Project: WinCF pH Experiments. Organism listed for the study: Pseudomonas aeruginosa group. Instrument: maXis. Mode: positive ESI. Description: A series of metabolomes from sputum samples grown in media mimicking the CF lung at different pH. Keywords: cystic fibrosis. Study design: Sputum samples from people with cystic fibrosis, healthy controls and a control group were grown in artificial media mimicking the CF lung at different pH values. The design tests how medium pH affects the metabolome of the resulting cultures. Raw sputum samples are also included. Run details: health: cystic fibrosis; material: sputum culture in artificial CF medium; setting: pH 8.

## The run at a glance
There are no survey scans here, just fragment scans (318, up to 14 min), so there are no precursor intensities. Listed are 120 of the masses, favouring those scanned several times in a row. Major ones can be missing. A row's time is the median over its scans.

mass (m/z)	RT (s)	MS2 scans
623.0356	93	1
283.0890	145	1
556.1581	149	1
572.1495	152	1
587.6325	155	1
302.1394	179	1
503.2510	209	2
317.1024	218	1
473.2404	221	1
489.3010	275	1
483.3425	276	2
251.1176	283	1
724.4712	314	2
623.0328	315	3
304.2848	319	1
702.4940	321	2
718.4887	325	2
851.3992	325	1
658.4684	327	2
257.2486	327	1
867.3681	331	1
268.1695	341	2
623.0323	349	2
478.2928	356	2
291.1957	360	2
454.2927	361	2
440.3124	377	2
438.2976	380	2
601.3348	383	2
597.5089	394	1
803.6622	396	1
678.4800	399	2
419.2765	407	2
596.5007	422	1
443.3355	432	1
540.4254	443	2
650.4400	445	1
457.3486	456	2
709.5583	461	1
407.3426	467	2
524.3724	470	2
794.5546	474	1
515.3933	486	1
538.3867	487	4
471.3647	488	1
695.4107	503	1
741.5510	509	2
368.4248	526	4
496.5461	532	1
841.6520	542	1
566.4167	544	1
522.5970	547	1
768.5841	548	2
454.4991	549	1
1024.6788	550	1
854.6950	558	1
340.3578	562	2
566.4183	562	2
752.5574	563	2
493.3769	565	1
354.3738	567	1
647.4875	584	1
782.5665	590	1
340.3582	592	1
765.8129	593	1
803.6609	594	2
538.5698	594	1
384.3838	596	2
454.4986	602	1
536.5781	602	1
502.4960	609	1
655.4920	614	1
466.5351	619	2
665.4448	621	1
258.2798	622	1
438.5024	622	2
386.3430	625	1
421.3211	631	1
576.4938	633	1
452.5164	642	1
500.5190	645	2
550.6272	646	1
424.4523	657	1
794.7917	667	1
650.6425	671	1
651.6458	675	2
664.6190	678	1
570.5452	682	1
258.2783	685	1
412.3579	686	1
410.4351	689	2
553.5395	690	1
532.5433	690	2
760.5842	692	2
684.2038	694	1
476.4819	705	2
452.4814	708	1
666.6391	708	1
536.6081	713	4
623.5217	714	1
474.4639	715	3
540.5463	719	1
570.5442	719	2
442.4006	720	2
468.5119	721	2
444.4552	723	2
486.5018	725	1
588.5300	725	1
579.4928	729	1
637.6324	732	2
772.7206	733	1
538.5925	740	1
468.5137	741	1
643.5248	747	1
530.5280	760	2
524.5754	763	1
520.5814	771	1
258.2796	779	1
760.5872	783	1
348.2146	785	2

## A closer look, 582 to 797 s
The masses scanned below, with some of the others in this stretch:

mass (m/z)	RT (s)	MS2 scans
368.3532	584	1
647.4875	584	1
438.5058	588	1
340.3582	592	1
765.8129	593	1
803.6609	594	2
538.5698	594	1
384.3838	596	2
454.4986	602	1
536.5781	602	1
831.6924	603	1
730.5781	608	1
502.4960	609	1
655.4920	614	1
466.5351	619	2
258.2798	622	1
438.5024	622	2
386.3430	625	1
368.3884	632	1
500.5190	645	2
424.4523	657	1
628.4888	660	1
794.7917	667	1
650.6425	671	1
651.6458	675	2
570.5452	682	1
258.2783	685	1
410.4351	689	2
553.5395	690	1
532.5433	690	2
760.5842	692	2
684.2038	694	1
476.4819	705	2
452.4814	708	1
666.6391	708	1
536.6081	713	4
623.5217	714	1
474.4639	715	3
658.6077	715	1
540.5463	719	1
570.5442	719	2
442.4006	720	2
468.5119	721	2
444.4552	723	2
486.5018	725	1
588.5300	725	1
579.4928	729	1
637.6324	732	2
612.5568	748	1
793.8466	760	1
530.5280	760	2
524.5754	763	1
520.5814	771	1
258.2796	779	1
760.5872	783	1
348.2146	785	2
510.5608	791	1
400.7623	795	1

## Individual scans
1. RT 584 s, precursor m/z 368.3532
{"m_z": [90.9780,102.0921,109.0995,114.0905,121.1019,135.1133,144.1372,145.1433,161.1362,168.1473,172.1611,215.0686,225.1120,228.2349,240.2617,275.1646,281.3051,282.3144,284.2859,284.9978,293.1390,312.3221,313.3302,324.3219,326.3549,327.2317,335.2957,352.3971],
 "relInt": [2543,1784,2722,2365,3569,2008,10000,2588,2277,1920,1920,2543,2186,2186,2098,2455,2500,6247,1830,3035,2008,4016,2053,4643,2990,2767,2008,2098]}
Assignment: Ion formula probably C23H46NO2+.

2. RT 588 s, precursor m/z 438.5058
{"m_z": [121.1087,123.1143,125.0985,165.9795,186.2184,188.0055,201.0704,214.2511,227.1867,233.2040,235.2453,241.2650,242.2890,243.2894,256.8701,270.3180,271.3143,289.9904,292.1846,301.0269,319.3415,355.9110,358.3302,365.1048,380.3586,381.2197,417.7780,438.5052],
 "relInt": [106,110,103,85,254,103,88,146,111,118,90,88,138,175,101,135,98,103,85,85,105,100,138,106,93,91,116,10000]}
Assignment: Ion formula probably C30H64N+. This scan alone may not settle the call.

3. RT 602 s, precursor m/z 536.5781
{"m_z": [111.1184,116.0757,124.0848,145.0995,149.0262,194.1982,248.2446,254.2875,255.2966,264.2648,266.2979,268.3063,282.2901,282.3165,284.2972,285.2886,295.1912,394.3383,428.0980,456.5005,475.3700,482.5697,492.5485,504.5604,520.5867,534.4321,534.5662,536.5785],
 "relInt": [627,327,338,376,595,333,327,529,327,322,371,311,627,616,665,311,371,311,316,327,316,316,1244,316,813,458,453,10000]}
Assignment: Ion formula C36H74NO+; adduct and structure open. This scan alone may not settle the call.

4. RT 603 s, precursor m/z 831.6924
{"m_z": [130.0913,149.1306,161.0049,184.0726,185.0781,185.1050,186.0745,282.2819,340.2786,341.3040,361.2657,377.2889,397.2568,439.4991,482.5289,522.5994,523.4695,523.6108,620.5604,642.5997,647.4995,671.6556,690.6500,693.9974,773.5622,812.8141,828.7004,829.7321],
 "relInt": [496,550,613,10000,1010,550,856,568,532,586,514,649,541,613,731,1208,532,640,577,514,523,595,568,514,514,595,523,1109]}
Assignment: Likely the lipid SM 42:1;O3 (C47H95N2O7P, [M+H]+).
Assigned peaks: 184.0726: C5H15NO4P+; 185.1050: C5H18N2O3P+; 341.3040: C21H41O3+; 439.4991: C29H63N2+; 482.5289: C32H68NO+; 522.5994: C36H76N+; 523.4695: C33H63O4+; 620.5604: C39H74NO4+; 647.4995: C36H72O7P+ (C11H24N2 lost); 690.6500: C41H89NO4P+ (C6H7NO3 lost)

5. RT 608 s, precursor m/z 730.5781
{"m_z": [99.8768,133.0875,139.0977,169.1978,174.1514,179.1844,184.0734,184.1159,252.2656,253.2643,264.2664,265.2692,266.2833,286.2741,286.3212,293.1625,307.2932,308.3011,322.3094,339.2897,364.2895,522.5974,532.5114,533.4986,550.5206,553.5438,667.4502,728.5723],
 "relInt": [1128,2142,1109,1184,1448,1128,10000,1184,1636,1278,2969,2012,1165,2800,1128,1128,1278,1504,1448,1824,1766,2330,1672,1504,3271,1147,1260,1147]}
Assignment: Level 4: C41H81NO7P+.
Assigned peaks: 184.0734: C5H15NO4P+; 266.2833: C18H36N+; 286.2741: C17H36NO2+; 293.1625: C16H23NO4+•; 322.3094: C21H40NO+; 339.2897: C21H39O3+; 522.5974: C36H76N+; 550.5206: C35H68NO3+ (C6H13O4P lost)

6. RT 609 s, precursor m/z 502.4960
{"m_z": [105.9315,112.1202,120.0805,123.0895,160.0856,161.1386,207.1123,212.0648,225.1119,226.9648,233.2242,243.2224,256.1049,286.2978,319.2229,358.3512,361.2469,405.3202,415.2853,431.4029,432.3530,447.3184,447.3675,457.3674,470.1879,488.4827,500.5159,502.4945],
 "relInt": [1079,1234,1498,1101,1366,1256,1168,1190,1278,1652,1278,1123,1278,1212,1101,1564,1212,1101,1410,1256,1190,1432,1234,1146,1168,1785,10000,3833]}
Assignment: Fragments with one fitting formula: 161.1386 C6H17N4O+, 120.0805 C8H10N+.

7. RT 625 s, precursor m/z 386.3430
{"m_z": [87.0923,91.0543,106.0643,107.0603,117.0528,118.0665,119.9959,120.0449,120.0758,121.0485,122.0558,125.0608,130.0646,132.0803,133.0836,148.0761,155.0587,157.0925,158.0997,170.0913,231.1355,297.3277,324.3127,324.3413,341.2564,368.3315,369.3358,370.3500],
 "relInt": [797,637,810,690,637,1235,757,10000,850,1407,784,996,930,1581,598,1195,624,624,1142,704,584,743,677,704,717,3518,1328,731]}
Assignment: Ion C26H44NO+, likely [M+H]+ of C26H43NO; structure open. This scan alone may not settle the call.
Candidates for C26H43NO [M+H]+, with the chance of each: 4-nonadecoxybenzonitrile, CCCCCCCCCCCCCCCCCCCOc1ccc(C#N)cc1 (in silico), p=0.06; 18-(1H-indol-3-yl)octadecan-1-ol, OCCCCCCCCCCCCCCCCCCc1c[nH]c2ccccc12, p=0.05; 2-octadecyl-1H-indol-3-ol, CCCCCCCCCCCCCCCCCCc1[nH]c2ccccc2c1O, p=0.04; none of these, p=0.85
Assigned peaks: 91.0543: C7H7+; 106.0643: C7H8N+; 120.0449: C7H6NO+; 130.0646: C9H8N+; 132.0803: C9H10N+; 148.0761: C9H10NO+; 368.3315: C26H42N+ (H2O lost)

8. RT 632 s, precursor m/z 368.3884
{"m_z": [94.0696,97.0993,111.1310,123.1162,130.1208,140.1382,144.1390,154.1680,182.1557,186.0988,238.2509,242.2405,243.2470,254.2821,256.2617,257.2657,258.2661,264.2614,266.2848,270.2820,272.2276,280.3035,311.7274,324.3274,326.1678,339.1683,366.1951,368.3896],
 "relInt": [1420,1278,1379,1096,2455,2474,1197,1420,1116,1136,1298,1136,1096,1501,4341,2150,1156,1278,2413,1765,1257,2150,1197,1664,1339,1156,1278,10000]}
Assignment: Ion formula probably C24H50NO+. Much of the strong signal is not assigned to this ion.

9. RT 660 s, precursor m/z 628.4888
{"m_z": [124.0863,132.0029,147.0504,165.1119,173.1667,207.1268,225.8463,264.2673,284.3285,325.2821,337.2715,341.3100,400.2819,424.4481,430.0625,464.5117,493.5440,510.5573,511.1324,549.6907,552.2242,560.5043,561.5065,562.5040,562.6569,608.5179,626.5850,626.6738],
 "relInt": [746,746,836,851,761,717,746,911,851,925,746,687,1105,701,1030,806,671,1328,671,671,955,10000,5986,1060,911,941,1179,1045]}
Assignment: Fragments with one fitting formula: 124.0863 C6H10N3+.

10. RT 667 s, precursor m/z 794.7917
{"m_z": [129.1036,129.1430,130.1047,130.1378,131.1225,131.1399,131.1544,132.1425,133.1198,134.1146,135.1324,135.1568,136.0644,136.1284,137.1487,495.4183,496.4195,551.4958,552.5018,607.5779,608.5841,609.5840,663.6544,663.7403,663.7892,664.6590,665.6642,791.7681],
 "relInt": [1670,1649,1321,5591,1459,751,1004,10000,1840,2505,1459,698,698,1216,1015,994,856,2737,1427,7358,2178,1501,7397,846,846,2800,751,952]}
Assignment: Fragments with one fitting formula: 131.1544 C7H19N2+.

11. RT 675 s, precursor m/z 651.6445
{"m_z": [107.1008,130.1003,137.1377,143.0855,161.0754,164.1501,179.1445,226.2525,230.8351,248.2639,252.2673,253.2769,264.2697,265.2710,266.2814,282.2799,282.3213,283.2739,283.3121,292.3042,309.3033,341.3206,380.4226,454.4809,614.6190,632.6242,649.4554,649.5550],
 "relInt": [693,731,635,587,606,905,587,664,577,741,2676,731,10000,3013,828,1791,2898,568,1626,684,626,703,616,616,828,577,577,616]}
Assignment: Ion formula probably C42H84NO3+. The selected precursor is its M+1 isotope peak.

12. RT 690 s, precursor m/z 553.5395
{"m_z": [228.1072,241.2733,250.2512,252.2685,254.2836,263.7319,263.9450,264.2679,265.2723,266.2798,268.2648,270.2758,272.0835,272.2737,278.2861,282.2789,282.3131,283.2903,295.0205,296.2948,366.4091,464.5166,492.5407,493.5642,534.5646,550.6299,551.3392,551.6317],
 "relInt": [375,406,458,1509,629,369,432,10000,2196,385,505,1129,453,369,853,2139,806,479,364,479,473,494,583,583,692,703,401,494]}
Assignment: Ion formula probably C35H70NO3+. The selected precursor is its M+1 isotope peak.

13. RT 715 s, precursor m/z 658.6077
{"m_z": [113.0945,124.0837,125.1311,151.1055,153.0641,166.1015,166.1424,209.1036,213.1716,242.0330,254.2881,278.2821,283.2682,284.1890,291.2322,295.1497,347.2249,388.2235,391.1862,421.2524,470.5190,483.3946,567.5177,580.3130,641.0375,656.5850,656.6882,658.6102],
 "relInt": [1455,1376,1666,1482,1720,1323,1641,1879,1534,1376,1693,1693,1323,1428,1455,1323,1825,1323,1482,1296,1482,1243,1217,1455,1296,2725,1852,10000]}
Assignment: Ion formula probably C41H81NNaO3+. This ion alone may not settle the call. Much of the strong signal is not assigned to this ion.

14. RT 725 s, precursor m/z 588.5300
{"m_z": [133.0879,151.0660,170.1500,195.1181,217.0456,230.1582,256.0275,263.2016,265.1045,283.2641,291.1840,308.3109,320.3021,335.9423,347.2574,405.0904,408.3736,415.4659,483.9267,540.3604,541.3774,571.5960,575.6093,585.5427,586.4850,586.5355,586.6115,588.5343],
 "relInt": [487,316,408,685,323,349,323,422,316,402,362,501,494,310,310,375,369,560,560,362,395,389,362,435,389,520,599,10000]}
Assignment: Ion formula probably C36H71NNaO3+. This ion alone may not settle the call.

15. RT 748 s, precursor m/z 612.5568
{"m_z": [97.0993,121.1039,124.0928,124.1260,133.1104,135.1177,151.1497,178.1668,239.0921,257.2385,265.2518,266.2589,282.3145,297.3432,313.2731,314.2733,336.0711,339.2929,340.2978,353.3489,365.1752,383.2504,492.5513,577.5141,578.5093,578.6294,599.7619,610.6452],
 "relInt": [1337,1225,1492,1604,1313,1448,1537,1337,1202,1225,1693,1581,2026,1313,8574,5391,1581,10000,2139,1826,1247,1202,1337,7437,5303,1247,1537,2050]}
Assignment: Ion formula C37H74NO5+; adduct and structure open.

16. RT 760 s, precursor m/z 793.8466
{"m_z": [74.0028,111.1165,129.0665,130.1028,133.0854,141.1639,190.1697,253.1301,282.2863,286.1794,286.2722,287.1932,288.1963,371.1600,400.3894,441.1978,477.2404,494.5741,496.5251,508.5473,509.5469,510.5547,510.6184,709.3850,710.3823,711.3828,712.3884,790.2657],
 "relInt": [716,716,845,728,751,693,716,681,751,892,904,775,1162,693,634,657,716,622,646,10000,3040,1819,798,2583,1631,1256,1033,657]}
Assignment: Fragments with one fitting formula: 141.1639 C10H21+, 111.1165 C8H15+.

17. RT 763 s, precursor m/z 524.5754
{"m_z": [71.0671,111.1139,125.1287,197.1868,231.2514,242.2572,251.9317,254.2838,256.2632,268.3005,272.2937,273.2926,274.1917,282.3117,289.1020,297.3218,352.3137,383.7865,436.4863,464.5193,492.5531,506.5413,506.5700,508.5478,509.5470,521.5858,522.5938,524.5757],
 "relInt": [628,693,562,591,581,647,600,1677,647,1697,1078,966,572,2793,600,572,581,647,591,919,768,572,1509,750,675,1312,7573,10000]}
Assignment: Ion formula probably C35H74NO+. This scan alone may not settle the call.

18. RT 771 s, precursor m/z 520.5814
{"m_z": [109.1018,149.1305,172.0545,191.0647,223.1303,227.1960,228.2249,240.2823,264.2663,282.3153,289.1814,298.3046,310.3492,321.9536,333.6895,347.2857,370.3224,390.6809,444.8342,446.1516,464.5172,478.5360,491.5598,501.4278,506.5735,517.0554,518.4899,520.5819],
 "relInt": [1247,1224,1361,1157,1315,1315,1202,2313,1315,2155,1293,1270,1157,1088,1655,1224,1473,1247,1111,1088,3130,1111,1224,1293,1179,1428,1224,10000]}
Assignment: Ion formula probably C36H74N+.

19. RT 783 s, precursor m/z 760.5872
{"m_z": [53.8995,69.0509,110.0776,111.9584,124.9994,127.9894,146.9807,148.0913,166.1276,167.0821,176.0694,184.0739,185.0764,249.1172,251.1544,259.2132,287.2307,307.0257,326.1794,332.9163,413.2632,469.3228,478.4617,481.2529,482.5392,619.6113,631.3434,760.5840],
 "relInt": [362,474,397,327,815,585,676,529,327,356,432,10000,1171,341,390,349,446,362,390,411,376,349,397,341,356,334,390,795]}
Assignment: Lipid PC 34:1 (C42H82NO8P, [M+H]+); chains and positions are not fixed.
Assigned peaks: 124.9994: C2H6O4P+; 176.0694: C10H10NO2+; 184.0739: C5H15NO4P+; 760.5840: C42H83NO8P+ (precursor)

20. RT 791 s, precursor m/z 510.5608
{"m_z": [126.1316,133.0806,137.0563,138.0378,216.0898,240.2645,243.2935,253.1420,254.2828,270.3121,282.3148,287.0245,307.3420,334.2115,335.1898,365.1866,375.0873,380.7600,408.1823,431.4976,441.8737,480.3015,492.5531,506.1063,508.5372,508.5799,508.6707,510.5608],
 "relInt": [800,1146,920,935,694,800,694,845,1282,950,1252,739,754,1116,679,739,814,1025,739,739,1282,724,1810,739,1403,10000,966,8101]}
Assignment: Ion formula probably C34H72NO+.

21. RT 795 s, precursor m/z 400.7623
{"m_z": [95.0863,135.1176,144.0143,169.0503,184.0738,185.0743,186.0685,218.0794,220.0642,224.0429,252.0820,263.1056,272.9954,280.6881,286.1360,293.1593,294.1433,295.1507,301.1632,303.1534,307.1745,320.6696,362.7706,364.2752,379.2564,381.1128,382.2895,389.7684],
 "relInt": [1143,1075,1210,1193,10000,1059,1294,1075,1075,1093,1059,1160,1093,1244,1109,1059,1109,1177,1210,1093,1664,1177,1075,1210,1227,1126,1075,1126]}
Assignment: Fragments with one fitting formula: 135.1176 C10H15+, 95.0863 C7H11+.

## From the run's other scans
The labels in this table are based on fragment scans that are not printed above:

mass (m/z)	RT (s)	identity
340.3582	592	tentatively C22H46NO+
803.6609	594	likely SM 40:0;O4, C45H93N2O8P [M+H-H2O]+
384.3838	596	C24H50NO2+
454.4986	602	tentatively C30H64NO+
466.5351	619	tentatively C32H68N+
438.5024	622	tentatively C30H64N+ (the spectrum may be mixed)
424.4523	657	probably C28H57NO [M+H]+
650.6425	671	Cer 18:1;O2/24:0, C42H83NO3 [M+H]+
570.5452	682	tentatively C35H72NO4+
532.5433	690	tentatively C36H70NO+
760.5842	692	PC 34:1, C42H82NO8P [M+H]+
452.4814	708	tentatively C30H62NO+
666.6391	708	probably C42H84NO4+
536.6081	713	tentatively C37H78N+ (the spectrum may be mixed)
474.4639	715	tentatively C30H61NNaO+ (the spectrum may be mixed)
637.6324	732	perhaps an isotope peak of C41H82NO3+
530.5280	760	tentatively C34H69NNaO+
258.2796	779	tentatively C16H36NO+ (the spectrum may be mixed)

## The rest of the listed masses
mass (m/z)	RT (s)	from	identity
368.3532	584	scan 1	tentatively C23H46NO2+
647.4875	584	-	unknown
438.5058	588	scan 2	tentatively C30H64N+
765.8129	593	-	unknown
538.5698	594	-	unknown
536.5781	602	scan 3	probably C36H74NO+
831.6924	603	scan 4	likely SM 42:1;O3, C47H95N2O7P [M+H]+
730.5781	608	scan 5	C41H81NO7P+
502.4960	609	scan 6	unknown
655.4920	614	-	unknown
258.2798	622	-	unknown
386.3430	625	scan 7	probably C26H43NO [M+H]+
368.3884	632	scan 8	tentatively C24H50NO+ (the spectrum may be mixed)
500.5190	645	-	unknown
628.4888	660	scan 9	unknown
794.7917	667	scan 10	unknown
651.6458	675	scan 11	perhaps an isotope peak of C42H84NO3+
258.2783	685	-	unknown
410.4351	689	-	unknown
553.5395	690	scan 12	perhaps an isotope peak of C35H70NO3+
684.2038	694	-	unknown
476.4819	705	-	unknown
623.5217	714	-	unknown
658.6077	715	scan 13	tentatively C41H81NNaO3+ (the spectrum may be mixed)
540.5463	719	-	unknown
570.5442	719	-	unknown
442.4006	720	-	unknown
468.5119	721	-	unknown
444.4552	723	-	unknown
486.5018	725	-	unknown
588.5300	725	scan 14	tentatively C36H71NNaO3+
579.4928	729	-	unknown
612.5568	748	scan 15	probably C37H74NO5+
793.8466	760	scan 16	unknown
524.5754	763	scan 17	tentatively C35H74NO+
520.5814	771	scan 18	tentatively C36H74N+
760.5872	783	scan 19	PC 34:1, C42H82NO8P [M+H]+
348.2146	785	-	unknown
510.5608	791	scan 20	tentatively C34H72NO+
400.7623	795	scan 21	unknown